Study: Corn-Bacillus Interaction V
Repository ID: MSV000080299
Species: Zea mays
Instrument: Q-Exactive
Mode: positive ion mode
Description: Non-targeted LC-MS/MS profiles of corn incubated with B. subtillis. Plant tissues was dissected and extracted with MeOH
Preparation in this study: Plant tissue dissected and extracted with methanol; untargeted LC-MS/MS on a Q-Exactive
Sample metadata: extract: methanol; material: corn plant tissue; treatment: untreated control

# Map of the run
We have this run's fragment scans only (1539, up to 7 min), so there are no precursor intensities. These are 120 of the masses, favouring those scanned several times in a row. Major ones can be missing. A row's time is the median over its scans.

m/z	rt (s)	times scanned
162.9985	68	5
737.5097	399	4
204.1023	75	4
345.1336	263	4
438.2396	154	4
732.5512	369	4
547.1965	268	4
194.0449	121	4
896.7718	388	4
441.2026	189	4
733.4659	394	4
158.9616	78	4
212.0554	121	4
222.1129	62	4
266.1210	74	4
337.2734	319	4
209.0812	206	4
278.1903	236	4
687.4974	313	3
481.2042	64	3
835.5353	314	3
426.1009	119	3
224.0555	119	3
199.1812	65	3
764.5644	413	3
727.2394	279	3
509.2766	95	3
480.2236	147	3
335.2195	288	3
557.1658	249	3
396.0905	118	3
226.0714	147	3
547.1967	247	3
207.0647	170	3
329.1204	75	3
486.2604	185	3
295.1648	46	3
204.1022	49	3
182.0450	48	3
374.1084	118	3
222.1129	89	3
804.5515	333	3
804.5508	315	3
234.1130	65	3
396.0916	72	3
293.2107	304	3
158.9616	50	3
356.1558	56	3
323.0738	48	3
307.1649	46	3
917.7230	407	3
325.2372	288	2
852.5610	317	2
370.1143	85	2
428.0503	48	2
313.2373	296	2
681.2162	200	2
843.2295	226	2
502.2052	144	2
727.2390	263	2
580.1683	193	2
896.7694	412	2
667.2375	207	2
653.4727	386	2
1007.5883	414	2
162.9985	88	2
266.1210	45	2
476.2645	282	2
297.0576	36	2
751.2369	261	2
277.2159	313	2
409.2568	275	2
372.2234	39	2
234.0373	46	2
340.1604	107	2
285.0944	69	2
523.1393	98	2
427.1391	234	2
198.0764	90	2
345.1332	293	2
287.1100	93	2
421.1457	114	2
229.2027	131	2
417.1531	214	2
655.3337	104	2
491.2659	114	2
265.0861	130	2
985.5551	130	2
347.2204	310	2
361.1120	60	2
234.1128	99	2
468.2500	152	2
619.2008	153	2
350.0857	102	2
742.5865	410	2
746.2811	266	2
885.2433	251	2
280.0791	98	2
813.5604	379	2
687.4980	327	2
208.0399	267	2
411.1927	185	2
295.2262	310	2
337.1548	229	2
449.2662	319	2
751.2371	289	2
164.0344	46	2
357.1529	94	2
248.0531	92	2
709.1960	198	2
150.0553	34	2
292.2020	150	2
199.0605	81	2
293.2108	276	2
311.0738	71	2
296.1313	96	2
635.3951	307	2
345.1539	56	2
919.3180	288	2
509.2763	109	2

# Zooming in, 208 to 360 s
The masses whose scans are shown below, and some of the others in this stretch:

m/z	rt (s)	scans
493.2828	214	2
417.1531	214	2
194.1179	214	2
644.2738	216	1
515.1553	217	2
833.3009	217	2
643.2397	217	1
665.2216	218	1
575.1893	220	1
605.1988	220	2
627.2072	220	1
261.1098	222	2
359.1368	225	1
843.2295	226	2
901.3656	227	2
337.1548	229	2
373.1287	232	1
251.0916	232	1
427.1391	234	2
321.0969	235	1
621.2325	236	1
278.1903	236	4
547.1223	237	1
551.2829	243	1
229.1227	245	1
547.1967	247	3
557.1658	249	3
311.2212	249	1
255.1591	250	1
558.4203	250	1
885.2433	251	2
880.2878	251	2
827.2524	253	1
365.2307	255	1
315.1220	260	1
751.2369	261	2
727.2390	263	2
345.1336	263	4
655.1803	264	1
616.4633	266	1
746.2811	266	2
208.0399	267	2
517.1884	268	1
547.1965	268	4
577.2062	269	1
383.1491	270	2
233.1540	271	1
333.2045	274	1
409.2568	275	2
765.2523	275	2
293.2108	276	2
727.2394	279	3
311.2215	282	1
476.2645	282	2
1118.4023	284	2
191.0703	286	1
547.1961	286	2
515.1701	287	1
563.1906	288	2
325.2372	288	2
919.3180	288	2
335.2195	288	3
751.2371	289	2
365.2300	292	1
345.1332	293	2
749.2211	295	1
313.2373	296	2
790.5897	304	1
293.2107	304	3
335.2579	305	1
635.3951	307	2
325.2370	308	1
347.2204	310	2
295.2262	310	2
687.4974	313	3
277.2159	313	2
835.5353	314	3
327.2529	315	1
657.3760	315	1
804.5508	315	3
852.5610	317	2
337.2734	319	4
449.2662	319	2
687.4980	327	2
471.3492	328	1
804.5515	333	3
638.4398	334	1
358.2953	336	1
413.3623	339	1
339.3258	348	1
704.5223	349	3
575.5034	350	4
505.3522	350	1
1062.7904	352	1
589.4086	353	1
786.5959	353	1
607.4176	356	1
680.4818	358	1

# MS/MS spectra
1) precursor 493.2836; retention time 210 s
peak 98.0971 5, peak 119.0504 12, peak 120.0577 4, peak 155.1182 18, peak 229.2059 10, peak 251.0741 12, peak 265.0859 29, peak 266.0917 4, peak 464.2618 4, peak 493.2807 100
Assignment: [M+H]+ of C28H36N4O4; a weak lead is O=C1C2c3cc(ccc3OC2c2ccc(O)cc2)C2CC(O)=NCCCN1CCCCNCCCN2 or something close to it. (p = 0.51).
Peak assignments: m/z 493.2807 C28H37N4O4+ precursor | m/z 265.0859 C17H13O3+ | m/z 155.1182 C8H15N2O+ | m/z 120.0577 C8H8O+• | m/z 98.0971 C6H12N+
Candidates for C28H36N4O4 [M+H]+, with the chance of each: O=C1C2c3cc(ccc3OC2c2ccc(O)cc2)C2CC(O)=NCCCN1CCCCNCCCN2: 35% | O=C1CC2NCCCNCCCCN(CCCN1)C(=O)C=Cc1ccc(O)c(c1)Oc1ccc2cc1: 12% | O=C1CC2NCCCNCCCCN(CCCN1)C(=O)C1c3c(cccc32)OC1c1ccc(O)cc1: 11% | O=C1CC2NCCCCNCCCN(CCCN1)C(=O)C1c3cc2ccc3OC1c1ccc(O)cc1: 6% | something else: 36%

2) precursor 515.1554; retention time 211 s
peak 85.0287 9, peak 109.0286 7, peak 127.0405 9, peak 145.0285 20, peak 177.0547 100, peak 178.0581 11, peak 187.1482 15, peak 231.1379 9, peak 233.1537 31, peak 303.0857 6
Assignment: Ion C26H27O11+, likely [M+H]+ of C26H26O11; structure open. (p = 0.75).
Peak assignments: m/z 303.0857 C16H15O6+ | m/z 233.1537 C15H21O2+ | m/z 231.1379 C15H19O2+ | m/z 187.1482 C14H19+ | m/z 177.0547 C10H9O3+ | m/z 145.0285 C9H5O2+ | m/z 109.0286 C6H5O2+ | m/z 85.0287 C4H5O2+

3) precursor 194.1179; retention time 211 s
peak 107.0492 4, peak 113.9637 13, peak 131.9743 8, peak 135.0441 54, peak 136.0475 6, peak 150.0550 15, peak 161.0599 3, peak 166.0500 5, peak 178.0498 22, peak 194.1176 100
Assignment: Ion C11H16NO2+, likely [M+H]+ of C11H15NO2; structure open. (p = 0.73).
Peak assignments: m/z 194.1176 C11H16NO2+ precursor | m/z 150.0550 C8H8NO2+ (loss of C3H8) | m/z 135.0441 C8H7O2+ (loss of C3H9N) | m/z 107.0492 C7H7O+ (loss of C4H9NO)

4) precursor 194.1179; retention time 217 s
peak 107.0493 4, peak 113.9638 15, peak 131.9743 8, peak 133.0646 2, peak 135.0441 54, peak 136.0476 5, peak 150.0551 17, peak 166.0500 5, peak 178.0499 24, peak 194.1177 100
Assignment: Ion C11H16NO2+, likely [M+H]+ of C11H15NO2; structure open. (p = 0.74).
Peak assignments: m/z 194.1177 C11H16NO2+ precursor | m/z 150.0551 C8H8NO2+ (loss of C3H8) | m/z 135.0441 C8H7O2+ (loss of C3H9N) | m/z 133.0646 C9H9O+ (loss of C2H7NO) | m/z 107.0493 C7H7O+ (loss of C4H9NO)

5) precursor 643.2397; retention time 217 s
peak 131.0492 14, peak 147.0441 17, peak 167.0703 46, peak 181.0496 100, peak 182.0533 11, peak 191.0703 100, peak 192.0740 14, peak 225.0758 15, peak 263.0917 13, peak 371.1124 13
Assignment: C33H38O13, seen as [M+H]+. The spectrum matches HDPP-syringaresinol, O(C)c1cc(C(=O)C(CO)Oc2c(OC)cc(C3OCC4C(c5cc(OC)c(O)c(OC)c5)OCC34)cc2OC)cc(OC)c1O (MSI level 2). Isomers are not excluded.
Peak assignments: m/z 263.0917 C14H15O5+ | m/z 225.0758 C11H13O5+ from *C(CO)C(=O)c1cc(OC)c(O)c(OC)c1 | m/z 191.0703 C11H11O3+ | m/z 181.0496 C9H9O4+ from *C(=O)c1cc(OC)c(O)c(OC)c1 | m/z 167.0703 C9H11O3+ | m/z 131.0492 C9H7O+

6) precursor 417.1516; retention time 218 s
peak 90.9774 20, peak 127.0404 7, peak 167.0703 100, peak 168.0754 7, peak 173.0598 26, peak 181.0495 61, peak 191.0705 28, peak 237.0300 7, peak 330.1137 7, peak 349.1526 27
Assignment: Tentative composition C17H30KO9+. Another ion of the same compound would help confirm this. (p = 0.70).
Peak assignments: m/z 191.0705 C11H11O3+ | m/z 181.0495 C9H9O4+ | m/z 173.0598 C11H9O2+ | m/z 167.0703 C9H11O3+

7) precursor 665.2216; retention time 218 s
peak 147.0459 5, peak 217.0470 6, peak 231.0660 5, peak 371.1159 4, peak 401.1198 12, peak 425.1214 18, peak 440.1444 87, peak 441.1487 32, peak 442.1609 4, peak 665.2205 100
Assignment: Appears at about the same time as scan 5, and the two masses fit one molecule, C33H38O13, as [M+H]+ there and [M+Na]+ here. That would make the ion C33H38NaO13+.
Peak assignments: m/z 665.2205 C33H38NaO13+ precursor | m/z 440.1444 C22H25NaO8+• | m/z 401.1198 C19H22NaO8+ | m/z 371.1159 C11H24NaO12+ | m/z 231.0660 C13H11O4+ | m/z 217.0470 C10H10NaO4+
Candidates for C33H38O13 [M+Na]+, with the chance of each: HDPP-syringaresinol, COc1cc(C(=O)C(CO)Oc2c(OC)cc(C3OCC4C(c5cc(OC)c(O)c(OC)c5)OCC34)cc2OC)cc(OC)c1O (in silico): 23% | something else: 77%

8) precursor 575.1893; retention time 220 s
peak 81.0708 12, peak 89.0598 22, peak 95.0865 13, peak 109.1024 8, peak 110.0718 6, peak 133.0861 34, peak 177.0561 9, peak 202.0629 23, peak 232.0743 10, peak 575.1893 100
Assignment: Ion C30H32NaO10+, likely [M+Na]+ of C30H32O10; structure open. Another ion of the same compound would help confirm this. (p = 0.90).
Peak assignments: m/z 575.1893 C30H32NaO10+ precursor | m/z 232.0743 C13H12O4+• | m/z 202.0629 C12H10O3+• | m/z 133.0861 C6H13O3+ | m/z 95.0865 C7H11+ | m/z 89.0598 C4H9O2+ | m/z 81.0708 C6H9+

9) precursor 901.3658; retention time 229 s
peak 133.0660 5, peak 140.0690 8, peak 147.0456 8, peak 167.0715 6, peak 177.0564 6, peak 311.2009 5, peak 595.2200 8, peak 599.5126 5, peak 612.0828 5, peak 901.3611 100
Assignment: Tentative composition C48H54N4NaO12+. Another ion of the same compound would help confirm this.

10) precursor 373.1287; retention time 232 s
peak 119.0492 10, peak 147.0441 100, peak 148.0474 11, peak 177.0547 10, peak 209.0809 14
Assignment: Ion C20H21O7+, likely [M+H]+ of C20H20O7; structure open. (p = 0.90).
Peak assignments: m/z 209.0809 C11H13O4+ (loss of C9H8O3) | m/z 177.0547 C10H9O3+ (loss of C10H12O4) | m/z 147.0441 C9H7O2+ | m/z 119.0492 C8H7O+

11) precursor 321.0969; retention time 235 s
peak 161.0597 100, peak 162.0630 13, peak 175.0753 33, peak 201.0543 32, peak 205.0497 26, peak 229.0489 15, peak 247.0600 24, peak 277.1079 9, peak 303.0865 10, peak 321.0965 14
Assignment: The ion is C16H17O7+. (p = 1.00).
Peak assignments: m/z 321.0965 C16H17O7+ precursor | m/z 303.0865 C16H15O6+ (loss of H2O) | m/z 277.1079 C15H17O5+ (loss of CO2) | m/z 247.0600 C13H11O5+ (loss of C3H6O2) | m/z 229.0489 C13H9O4+ (loss of C3H8O3) | m/z 205.0497 C11H9O4+ (loss of C5H8O3) | m/z 201.0543 C12H9O3+ (loss of C4H8O4) | m/z 175.0753 C11H11O2+ (loss of C5H6O5) | m/z 161.0597 C10H9O2+ (loss of C6H8O5)

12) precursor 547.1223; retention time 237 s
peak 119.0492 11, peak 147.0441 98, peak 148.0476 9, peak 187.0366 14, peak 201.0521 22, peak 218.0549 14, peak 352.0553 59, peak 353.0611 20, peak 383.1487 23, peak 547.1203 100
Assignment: Ion C27H24NaO11+, likely [M+Na]+ of C27H24O11; structure open. (p = 0.95).
Peak assignments: m/z 547.1203 C27H24NaO11+ precursor | m/z 352.0553 C17H13NaO7+• | m/z 218.0549 C10H11NaO4+• | m/z 201.0521 C10H10NaO3+ | m/z 187.0366 C9H8NaO3+ | m/z 147.0441 C9H7O2+ | m/z 119.0492 C8H7O+

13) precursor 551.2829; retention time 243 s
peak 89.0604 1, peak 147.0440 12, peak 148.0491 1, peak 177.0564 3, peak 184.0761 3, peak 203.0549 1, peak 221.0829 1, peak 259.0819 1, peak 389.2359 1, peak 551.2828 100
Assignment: Ion C27H44NaO10+, likely [M+Na]+ of C27H44O10; structure open. (p = 0.91). Class: Fatty Acyls. Another ion of the same compound would help confirm this.
Peak assignments: m/z 551.2828 C27H44NaO10+ precursor | m/z 259.0819 C11H15O7+ | m/z 203.0549 C8H11O6+ | m/z 147.0440 C9H7O2+ | m/z 89.0604 C4H9O2+

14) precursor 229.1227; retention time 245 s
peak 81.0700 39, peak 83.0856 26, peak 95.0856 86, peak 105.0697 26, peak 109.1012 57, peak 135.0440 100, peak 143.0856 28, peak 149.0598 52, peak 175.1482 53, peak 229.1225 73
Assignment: The ion is C15H17O2+. (p = 0.99).
Peak assignments: m/z 229.1225 C15H17O2+ precursor | m/z 149.0598 C9H9O2+ (loss of C6H8) | m/z 143.0856 C11H11+ (loss of C4H6O2) | m/z 135.0440 C8H7O2+ (loss of C7H10) | m/z 109.1012 C8H13+ (loss of C7H4O2) | m/z 105.0697 C8H9+ (loss of C7H8O2) | m/z 95.0856 C7H11+ (loss of C8H6O2) | m/z 83.0856 C6H11+ (loss of C9H6O2) | m/z 81.0700 C6H9+ (loss of C9H8O2)

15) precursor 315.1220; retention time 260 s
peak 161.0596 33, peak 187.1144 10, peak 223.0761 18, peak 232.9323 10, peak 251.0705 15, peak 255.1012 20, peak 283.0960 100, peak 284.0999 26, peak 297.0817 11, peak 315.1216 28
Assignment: Tentative composition C18H19O5+. The call may need more than this one scan. (p = 0.55).
Peak assignments: m/z 315.1216 C18H19O5+ precursor | m/z 283.0960 C17H15O4+ (loss of CH4O) | m/z 255.1012 C16H15O3+ (loss of C2H4O2) | m/z 251.0705 C16H11O3+ | m/z 223.0761 C15H11O2+ (loss of C3H8O3) | m/z 161.0596 C10H9O2+ (loss of C8H10O3)
Candidates for C18H18O5 [M+H]+, with the chance of each: Diethylene glycol dibenzoate, O=C(OCCOCCOC(=O)c1ccccc1)c1ccccc1: 39% | something else: 61%

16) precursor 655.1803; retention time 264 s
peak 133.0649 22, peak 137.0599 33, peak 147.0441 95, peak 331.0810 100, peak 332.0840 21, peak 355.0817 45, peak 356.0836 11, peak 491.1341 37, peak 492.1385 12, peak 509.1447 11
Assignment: Ion C36H31O12+, likely [M+H]+ of C36H30O12; structure open. (p = 0.71).
Peak assignments: m/z 509.1447 C27H25O10+ (loss of C9H6O2) | m/z 491.1341 C27H23O9+ (loss of C9H8O3) | m/z 355.0817 C19H15O7+ | m/z 331.0810 C17H15O7+ | m/z 147.0441 C9H7O2+ | m/z 137.0599 C8H9O2+ | m/z 133.0649 C9H9O+

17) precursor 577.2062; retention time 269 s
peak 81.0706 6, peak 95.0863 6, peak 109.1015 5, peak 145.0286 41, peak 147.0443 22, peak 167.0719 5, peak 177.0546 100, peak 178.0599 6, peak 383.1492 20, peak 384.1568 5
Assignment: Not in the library, but it fragments like 4-(acetyloxy)-2,3-bis[(4-hydroxy-3-methoxyphenyl)methyl]butyl (2E)-3-(4-hydroxy-3-methoxyphenyl)prop-2-enoate (COc1cc(C=CC(=O)OCC(Cc2ccc(O)c(OC)c2)C(COC(C)=O)Cc2ccc(O)c(OC)c2)ccc1O) offset by -4.0313 = -H4. 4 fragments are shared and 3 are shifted. That gives C32H32O10 ([M+H]+). The scaffold is a hypothesis.
Peak assignments: m/z 177.0546 C10H9O3+ | m/z 147.0443 C9H7O2+ | m/z 145.0286 C9H5O2+

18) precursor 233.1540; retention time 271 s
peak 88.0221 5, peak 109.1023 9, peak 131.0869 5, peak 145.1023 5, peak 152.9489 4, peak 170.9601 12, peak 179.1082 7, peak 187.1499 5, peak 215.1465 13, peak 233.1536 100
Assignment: The ion is C15H21O2+.

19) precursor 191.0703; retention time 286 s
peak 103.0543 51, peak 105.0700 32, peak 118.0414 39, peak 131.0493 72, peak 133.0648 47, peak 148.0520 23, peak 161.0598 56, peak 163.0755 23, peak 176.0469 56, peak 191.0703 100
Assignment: Level 3: related to the [M+H-H2O]+ ion of Hydrastinine, CN1CCc2cc3c(cc2C1O)OCO3, with +O -HN (+0.9840 Da). (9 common, 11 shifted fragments) That gives C11H11O3+. Treat the relationship as a lead only.
Peak assignments: m/z 191.0703 C11H11O3+ precursor | m/z 176.0469 C10H8O3+• | m/z 163.0755 C10H11O2+ (loss of CO) | m/z 161.0598 C10H9O2+ (loss of CH2O) | m/z 148.0520 C9H8O2+• | m/z 133.0648 C9H9O+ (loss of C2H2O2) | m/z 131.0493 C9H7O+ (loss of C2H4O2) | m/z 118.0414 C8H6O+• | m/z 105.0700 C8H9+ (loss of C3H2O3) | m/z 103.0543 C8H7+ (loss of C3H4O3)

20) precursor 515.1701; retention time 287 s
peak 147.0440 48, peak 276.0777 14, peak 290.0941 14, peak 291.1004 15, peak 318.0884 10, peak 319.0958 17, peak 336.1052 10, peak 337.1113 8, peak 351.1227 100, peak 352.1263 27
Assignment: Ion C30H27O8+, likely [M+H]+ of C30H26O8; structure open. (p = 0.90).
Peak assignments: m/z 351.1227 C21H19O5+ (loss of C9H8O3) | m/z 319.0958 C20H15O4+ (loss of C10H12O4) | m/z 318.0884 C20H14O4+• | m/z 291.1004 C19H15O3+ | m/z 290.0941 C19H14O3+• | m/z 276.0777 C18H12O3+• | m/z 147.0440 C9H7O2+

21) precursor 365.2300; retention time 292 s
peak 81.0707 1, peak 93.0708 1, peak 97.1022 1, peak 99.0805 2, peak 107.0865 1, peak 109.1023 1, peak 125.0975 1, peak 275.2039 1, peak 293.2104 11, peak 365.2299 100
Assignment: Ion C19H34NaO5+, likely [M+Na]+ of C19H34O5; structure open. Another ion of the same compound would help confirm this. (p = 0.91).
Peak assignments: m/z 365.2299 C19H34NaO5+ precursor | m/z 107.0865 C8H11+ | m/z 99.0805 C6H11O+ | m/z 97.1022 C7H13+ | m/z 93.0708 C7H9+ | m/z 81.0707 C6H9+

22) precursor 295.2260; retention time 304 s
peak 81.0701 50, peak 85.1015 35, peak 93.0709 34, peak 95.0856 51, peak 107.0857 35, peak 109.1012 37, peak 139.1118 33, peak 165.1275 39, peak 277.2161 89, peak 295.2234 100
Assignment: C18H30O3, [M+H]+: FA 18:3;O or an isomer (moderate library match). Compound class: fatty acid.
Peak assignments: m/z 277.2161 C18H29O2+ (loss of H2O) | m/z 165.1275 C11H17O+ (loss of C7H14O2) | m/z 109.1012 C8H13+ (loss of C10H18O3) | m/z 107.0857 C8H11+ (loss of C10H20O3) | m/z 95.0856 C7H11+ | m/z 93.0709 C7H9+ | m/z 81.0701 C6H9+

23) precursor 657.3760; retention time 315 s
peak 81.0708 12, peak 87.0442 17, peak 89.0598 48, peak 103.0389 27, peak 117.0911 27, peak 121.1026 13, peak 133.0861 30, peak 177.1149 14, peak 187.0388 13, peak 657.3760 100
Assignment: Ion C39H54NaO7+, likely [M+Na]+ of C39H54O7; structure open. (p = 0.90).
Peak assignments: m/z 657.3760 C39H54NaO7+ precursor | m/z 187.0388 C11H7O3+ | m/z 117.0911 C6H13O2+ | m/z 103.0389 C4H7O3+ | m/z 87.0442 C4H7O2+ | m/z 81.0708 C6H9+

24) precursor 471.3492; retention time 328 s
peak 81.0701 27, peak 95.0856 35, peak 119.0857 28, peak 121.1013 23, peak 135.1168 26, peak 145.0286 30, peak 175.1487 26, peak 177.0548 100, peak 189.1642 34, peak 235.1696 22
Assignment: Likely enoxolone, CC1(C(=O)O)CCC2(C)CCC3(C)C(=CC(=O)C4C5(C)CCC(O)C(C)(C)C5CCC43C)C2C1 (C30H46O4, [M+H]+). This scan alone may not settle the call. (p = 0.70).
Peak assignments: m/z 235.1696 C15H23O2+ | m/z 189.1642 C14H21+ | m/z 177.0548 C10H9O3+ | m/z 175.1487 C13H19+ | m/z 145.0286 C9H5O2+ | m/z 135.1168 C10H15+ | m/z 121.1013 C9H13+ | m/z 119.0857 C9H11+ | m/z 95.0856 C7H11+ | m/z 81.0701 C6H9+
Candidates for C30H46O4 [M+H]+, with the chance of each: enoxolone, CC1(C(=O)O)CCC2(C)CCC3(C)C(=CC(=O)C4C5(C)CCC(O)C(C)(C)C5CCC43C)C2C1: 70% | something else: 30%

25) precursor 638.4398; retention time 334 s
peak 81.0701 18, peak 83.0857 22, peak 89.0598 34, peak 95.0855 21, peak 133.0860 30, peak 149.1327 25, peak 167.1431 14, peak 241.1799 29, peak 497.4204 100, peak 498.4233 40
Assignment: The ion is C32H65NO9P+. (p = 0.98). Class: Glycerophospholipids.
Peak assignments: m/z 497.4204 C30H57O5+ (loss of C2H8NO4P) | m/z 241.1799 C14H25O3+ | m/z 167.1431 C11H19O+ | m/z 149.1327 C11H17+ | m/z 95.0855 C7H11+ | m/z 83.0857 C6H11+ | m/z 81.0701 C6H9+

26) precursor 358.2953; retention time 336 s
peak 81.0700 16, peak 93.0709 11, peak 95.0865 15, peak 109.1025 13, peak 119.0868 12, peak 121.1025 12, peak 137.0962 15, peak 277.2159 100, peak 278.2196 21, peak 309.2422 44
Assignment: Tentative composition C20H40NO4+. Another ion of the same compound would help confirm this. (p = 0.68).
Peak assignments: m/z 309.2422 C19H33O3+ | m/z 277.2159 C18H29O2+ | m/z 137.0962 C9H13O+ | m/z 95.0865 C7H11+ | m/z 93.0709 C7H9+ | m/z 81.0700 C6H9+

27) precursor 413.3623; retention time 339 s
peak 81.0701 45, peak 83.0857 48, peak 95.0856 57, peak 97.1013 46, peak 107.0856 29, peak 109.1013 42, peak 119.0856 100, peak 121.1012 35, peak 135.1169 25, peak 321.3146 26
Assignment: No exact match. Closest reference: MG 18:1 ([M+H]+ 357.2999), shifted by +56.0626 (+C4H8). 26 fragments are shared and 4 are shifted. Ion C25H49O4+, neutral C25H48O4. The formula is firmer than the structure.
Peak assignments: m/z 321.3146 C22H41O+ (loss of C3H8O3) | m/z 135.1169 C10H15+ | m/z 121.1012 C9H13+ | m/z 109.1013 C8H13+ | m/z 107.0856 C8H11+ | m/z 97.1013 C7H13+ | m/z 95.0856 C7H11+ | m/z 83.0857 C6H11+ | m/z 81.0701 C6H9+

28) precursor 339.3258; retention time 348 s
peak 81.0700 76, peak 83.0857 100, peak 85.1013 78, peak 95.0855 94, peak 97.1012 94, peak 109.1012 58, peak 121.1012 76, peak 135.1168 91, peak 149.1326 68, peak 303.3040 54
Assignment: Tentatively the lipid FA 18:1 ester of butanol (C22H42O2, [M+H]+). (p = 0.65).
Peak assignments: m/z 303.3040 C22H39+ (loss of 2 H2O) | m/z 149.1326 C11H17+ | m/z 135.1168 C10H15+ | m/z 121.1012 C9H13+ | m/z 109.1012 C8H13+ | m/z 97.1012 C7H13+ | m/z 95.0855 C7H11+ | m/z 85.1013 C6H13+ | m/z 83.0857 C6H11+ | m/z 81.0700 C6H9+

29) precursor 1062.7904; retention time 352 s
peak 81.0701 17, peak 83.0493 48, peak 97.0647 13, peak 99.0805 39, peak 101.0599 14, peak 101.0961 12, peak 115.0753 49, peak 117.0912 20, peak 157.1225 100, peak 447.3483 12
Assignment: Fragments with one fitting formula: 157.1225 C9H17O2+, 117.0912 C6H13O2+, 101.0961 C6H13O+, 101.0599 C5H9O2+, 99.0805 C6H11O+, 83.0493 C5H7O+, 81.0701 C6H9+.

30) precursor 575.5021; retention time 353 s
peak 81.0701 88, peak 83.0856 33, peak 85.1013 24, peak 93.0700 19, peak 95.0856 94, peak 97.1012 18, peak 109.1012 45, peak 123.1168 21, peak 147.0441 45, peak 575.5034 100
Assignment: Tentative composition C37H67O4+. The call may need more than this one scan. (p = 0.60).
Peak assignments: m/z 575.5034 C37H67O4+ precursor | m/z 147.0441 C9H7O2+ | m/z 123.1168 C9H15+ | m/z 109.1012 C8H13+ | m/z 97.1012 C7H13+ | m/z 95.0856 C7H11+ | m/z 93.0700 C7H9+ | m/z 85.1013 C6H13+ | m/z 83.0856 C6H11+ | m/z 81.0701 C6H9+

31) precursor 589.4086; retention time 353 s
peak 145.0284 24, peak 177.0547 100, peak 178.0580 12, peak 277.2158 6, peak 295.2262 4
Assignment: Tentative composition C35H57O7+. (p = 0.80).
Peak assignments: m/z 277.2158 C18H29O2+ | m/z 177.0547 C10H9O3+ | m/z 145.0284 C9H5O2+

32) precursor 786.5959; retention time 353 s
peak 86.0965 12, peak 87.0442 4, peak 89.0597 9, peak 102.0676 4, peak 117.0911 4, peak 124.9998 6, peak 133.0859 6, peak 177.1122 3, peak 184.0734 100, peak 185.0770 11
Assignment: The ion is C44H85NO8P+. (p = 1.00). Class: Glycerophospholipids.
Peak assignments: m/z 184.0734 C5H15NO4P+ | m/z 124.9998 C2H6O4P+ | m/z 117.0911 C6H13O2+ | m/z 86.0965 C5H12N+

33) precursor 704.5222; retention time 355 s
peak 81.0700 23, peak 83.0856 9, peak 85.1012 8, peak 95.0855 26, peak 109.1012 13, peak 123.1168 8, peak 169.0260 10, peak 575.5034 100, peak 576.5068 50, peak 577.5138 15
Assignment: Ion C38H75NO8P+, likely [M+NH4]+ of C38H71O8P; structure open. (p = 0.97). Class: Glycerophospholipids.
Peak assignments: m/z 575.5034 C37H67O4+ | m/z 169.0260 C4H10O5P+ | m/z 123.1168 C9H15+ | m/z 109.1012 C8H13+ | m/z 95.0855 C7H11+ | m/z 85.1012 C6H13+ | m/z 83.0856 C6H11+ | m/z 81.0700 C6H9+

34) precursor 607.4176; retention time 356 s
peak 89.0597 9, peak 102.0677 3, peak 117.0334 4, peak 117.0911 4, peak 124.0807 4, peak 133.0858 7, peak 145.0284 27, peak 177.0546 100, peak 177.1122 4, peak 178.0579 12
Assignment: The ion is C35H59O8+. (p = 0.99). Class: Cinnamic acids and derivatives.
Peak assignments: m/z 177.0546 C10H9O3+ | m/z 145.0284 C9H5O2+ | m/z 117.0911 C6H13O2+

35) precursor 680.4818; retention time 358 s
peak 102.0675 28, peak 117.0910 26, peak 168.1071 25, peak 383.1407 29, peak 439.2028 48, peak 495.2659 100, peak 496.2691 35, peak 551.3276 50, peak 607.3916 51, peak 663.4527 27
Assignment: [M+NH4]+ of C42H63O4P; best candidate, uncertain: Tris(2,4-di-tert-butylphenyl)phosphate, CC(C)(C)c1ccc(OP(=O)(Oc2ccc(C(C)(C)C)cc2C(C)(C)C)Oc2ccc(C(C)(C)C)cc2C(C)(C)C)c(C(C)(C)C)c1. (p = 0.52). Class: Organic phosphoric acids and derivatives.
Peak assignments: m/z 663.4527 C42H64O4P+ (loss of NH3) | m/z 607.3916 C38H56O4P+ (loss of C4H11N) | m/z 551.3276 C34H48O4P+ (loss of C8H19N) | m/z 495.2659 C30H40O4P+ (loss of C12H27N) | m/z 439.2028 C26H32O4P+ | m/z 383.1407 C22H24O4P+
Candidates for C42H63O4P [M+NH4]+, with the chance of each: Tris(2,4-di-tert-butylphenyl)phosphate, CC(C)(C)c1ccc(OP(=O)(Oc2ccc(C(C)(C)C)cc2C(C)(C)C)Oc2ccc(C(C)(C)C)cc2C(C)(C)C)c(C(C)(C)C)c1: 52% | something else: 48%

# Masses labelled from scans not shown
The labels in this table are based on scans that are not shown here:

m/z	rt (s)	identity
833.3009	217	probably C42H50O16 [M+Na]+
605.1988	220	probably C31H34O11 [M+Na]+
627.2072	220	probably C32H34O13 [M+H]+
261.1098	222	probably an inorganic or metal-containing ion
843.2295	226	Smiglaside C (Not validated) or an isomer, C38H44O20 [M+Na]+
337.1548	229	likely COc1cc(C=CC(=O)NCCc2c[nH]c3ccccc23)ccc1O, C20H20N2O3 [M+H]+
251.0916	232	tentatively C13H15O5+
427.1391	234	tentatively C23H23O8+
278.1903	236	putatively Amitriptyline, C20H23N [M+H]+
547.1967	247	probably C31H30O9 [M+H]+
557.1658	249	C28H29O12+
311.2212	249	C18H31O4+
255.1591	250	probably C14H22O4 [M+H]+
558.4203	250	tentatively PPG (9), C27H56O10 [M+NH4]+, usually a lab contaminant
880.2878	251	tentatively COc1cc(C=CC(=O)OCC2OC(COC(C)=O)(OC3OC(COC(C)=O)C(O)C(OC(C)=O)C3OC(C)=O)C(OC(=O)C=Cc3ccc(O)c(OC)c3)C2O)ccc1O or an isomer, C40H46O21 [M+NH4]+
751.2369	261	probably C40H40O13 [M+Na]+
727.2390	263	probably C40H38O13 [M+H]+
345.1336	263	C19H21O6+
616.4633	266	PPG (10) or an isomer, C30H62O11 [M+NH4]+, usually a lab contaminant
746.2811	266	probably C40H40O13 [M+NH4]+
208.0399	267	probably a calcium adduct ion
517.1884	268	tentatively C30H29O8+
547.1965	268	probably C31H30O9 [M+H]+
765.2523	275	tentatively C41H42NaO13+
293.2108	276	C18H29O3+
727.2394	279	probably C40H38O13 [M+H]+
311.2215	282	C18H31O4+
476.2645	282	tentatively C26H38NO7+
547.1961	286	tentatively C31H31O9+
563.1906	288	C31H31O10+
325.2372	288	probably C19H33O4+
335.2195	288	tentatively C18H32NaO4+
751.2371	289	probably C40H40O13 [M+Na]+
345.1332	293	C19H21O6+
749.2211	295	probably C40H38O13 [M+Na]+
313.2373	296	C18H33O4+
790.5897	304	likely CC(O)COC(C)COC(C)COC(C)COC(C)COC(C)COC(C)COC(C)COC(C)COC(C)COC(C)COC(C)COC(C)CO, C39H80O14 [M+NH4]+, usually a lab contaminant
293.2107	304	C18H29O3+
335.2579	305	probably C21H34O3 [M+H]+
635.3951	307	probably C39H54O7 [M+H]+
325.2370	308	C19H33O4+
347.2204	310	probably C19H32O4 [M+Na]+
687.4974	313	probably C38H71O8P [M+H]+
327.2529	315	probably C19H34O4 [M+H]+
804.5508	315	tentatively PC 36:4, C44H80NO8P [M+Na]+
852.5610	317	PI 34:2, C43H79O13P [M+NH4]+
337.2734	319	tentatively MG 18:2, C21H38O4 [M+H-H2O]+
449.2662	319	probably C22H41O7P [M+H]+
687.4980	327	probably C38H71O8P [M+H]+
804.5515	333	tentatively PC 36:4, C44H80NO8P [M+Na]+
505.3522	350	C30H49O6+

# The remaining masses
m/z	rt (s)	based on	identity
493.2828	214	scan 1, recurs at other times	tentatively O=C1C2c3cc(ccc3OC2c2ccc(O)cc2)C2CC(O)=NCCCN1CCCCNCCCN2 or an isomer, C28H36N4O4 [M+H]+ (perhaps background, or a peak's tail)
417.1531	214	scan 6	tentatively C17H30KO9+
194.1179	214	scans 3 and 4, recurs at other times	probably C11H15NO2 [M+H]+ (perhaps background, or a peak's tail)
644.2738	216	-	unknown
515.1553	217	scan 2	probably C26H26O11 [M+H]+
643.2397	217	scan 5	putatively HDPP-syringaresinol, C33H38O13 [M+H]+
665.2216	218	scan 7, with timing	probably [M+Na]+ of the molecule that gives 643.2397 (putatively HDPP-syringaresinol)
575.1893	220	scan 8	probably C30H32O10 [M+Na]+
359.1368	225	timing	probably [M+Na]+ of the molecule that gives 337.1548 (likely COc1cc(C=CC(=O)NCCc2c[nH]c3ccccc23)ccc1O)
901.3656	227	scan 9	tentatively C48H54N4NaO12+
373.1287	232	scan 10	probably C20H20O7 [M+H]+
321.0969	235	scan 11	C16H17O7+
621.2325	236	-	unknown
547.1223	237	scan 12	probably C27H24O11 [M+Na]+
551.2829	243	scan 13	probably C27H44O10 [M+Na]+
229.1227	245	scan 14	C15H17O2+
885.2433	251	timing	probably [M+Na]+ of the molecule that gives 880.2878 (C40H46O21)
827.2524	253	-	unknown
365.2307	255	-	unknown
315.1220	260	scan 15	tentatively C18H19O5+
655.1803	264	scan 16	probably C36H30O12 [M+H]+
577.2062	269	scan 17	probably C32H32O10 [M+H]+
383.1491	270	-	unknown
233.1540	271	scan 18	probably C15H21O2+
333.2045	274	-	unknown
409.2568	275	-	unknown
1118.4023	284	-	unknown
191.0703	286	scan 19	C11H11O3+
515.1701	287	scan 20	probably C30H26O8 [M+H]+
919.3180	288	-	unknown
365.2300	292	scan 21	probably C19H34O5 [M+Na]+
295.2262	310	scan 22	tentatively FA 18:3;O or an isomer, C18H30O3 [M+H]+
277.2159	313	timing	probably [M+H-H2O]+ of the molecule that gives 295.2262 (tentatively FA 18:3;O or an isomer)
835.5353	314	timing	probably [M+H]+ of the molecule that gives 852.5610 (PI 34:2)
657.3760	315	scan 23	probably C39H54O7 [M+Na]+
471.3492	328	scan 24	likely enoxolone, C30H46O4 [M+H]+
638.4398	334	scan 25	C32H65NO9P+
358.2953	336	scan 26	tentatively C20H40NO4+
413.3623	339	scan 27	probably C25H48O4 [M+H]+
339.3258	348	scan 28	tentatively FA 18:1 ester of butanol, C22H42O2 [M+H]+
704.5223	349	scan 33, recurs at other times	probably C38H71O8P [M+NH4]+ (perhaps background, or a peak's tail)
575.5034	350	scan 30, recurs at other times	tentatively C37H67O4+ (perhaps background, or a peak's tail)
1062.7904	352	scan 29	unknown
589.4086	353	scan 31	tentatively C35H57O7+
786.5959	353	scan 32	C44H85NO8P+
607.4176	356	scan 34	C35H59O8+
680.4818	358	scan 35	tentatively Tris(2,4-di-tert-butylphenyl)phosphate, C42H63O4P [M+NH4]+, usually a lab contaminant

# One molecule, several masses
- At 217 s, 2 masses probably come from one molecule, putatively HDPP-syringaresinol (C33H38O13): 643.2397 [M+H]+ and 665.2216 [M+Na]+.
- At 229 s, 2 masses probably come from one molecule, likely COc1cc(C=CC(=O)NCCc2c[nH]c3ccccc23)ccc1O (C20H20N2O3): 337.1548 [M+H]+ and 359.1368 [M+Na]+.
- At 251 s, 2 masses probably come from one molecule, tentatively COc1cc(C=CC(=O)OCC2OC(COC(C)=O)(OC3OC(COC(C)=O)C(O)C(OC(C)=O)C3OC(C)=O)C(OC(=O)C=Cc3ccc(O)c(OC)c3)C2O)ccc1O or an isomer (C40H46O21): 880.2878 [M+NH4]+ and 885.2433 [M+Na]+.
- At 310 s, 2 masses probably come from one molecule, tentatively FA 18:3;O or an isomer (C18H30O3): 295.2262 [M+H]+ and 277.2159 [M+H-H2O]+.
- At 317 s, 2 masses probably come from one molecule, PI 34:2 (C43H79O13P): 852.5610 [M+NH4]+ and 835.5353 [M+H]+.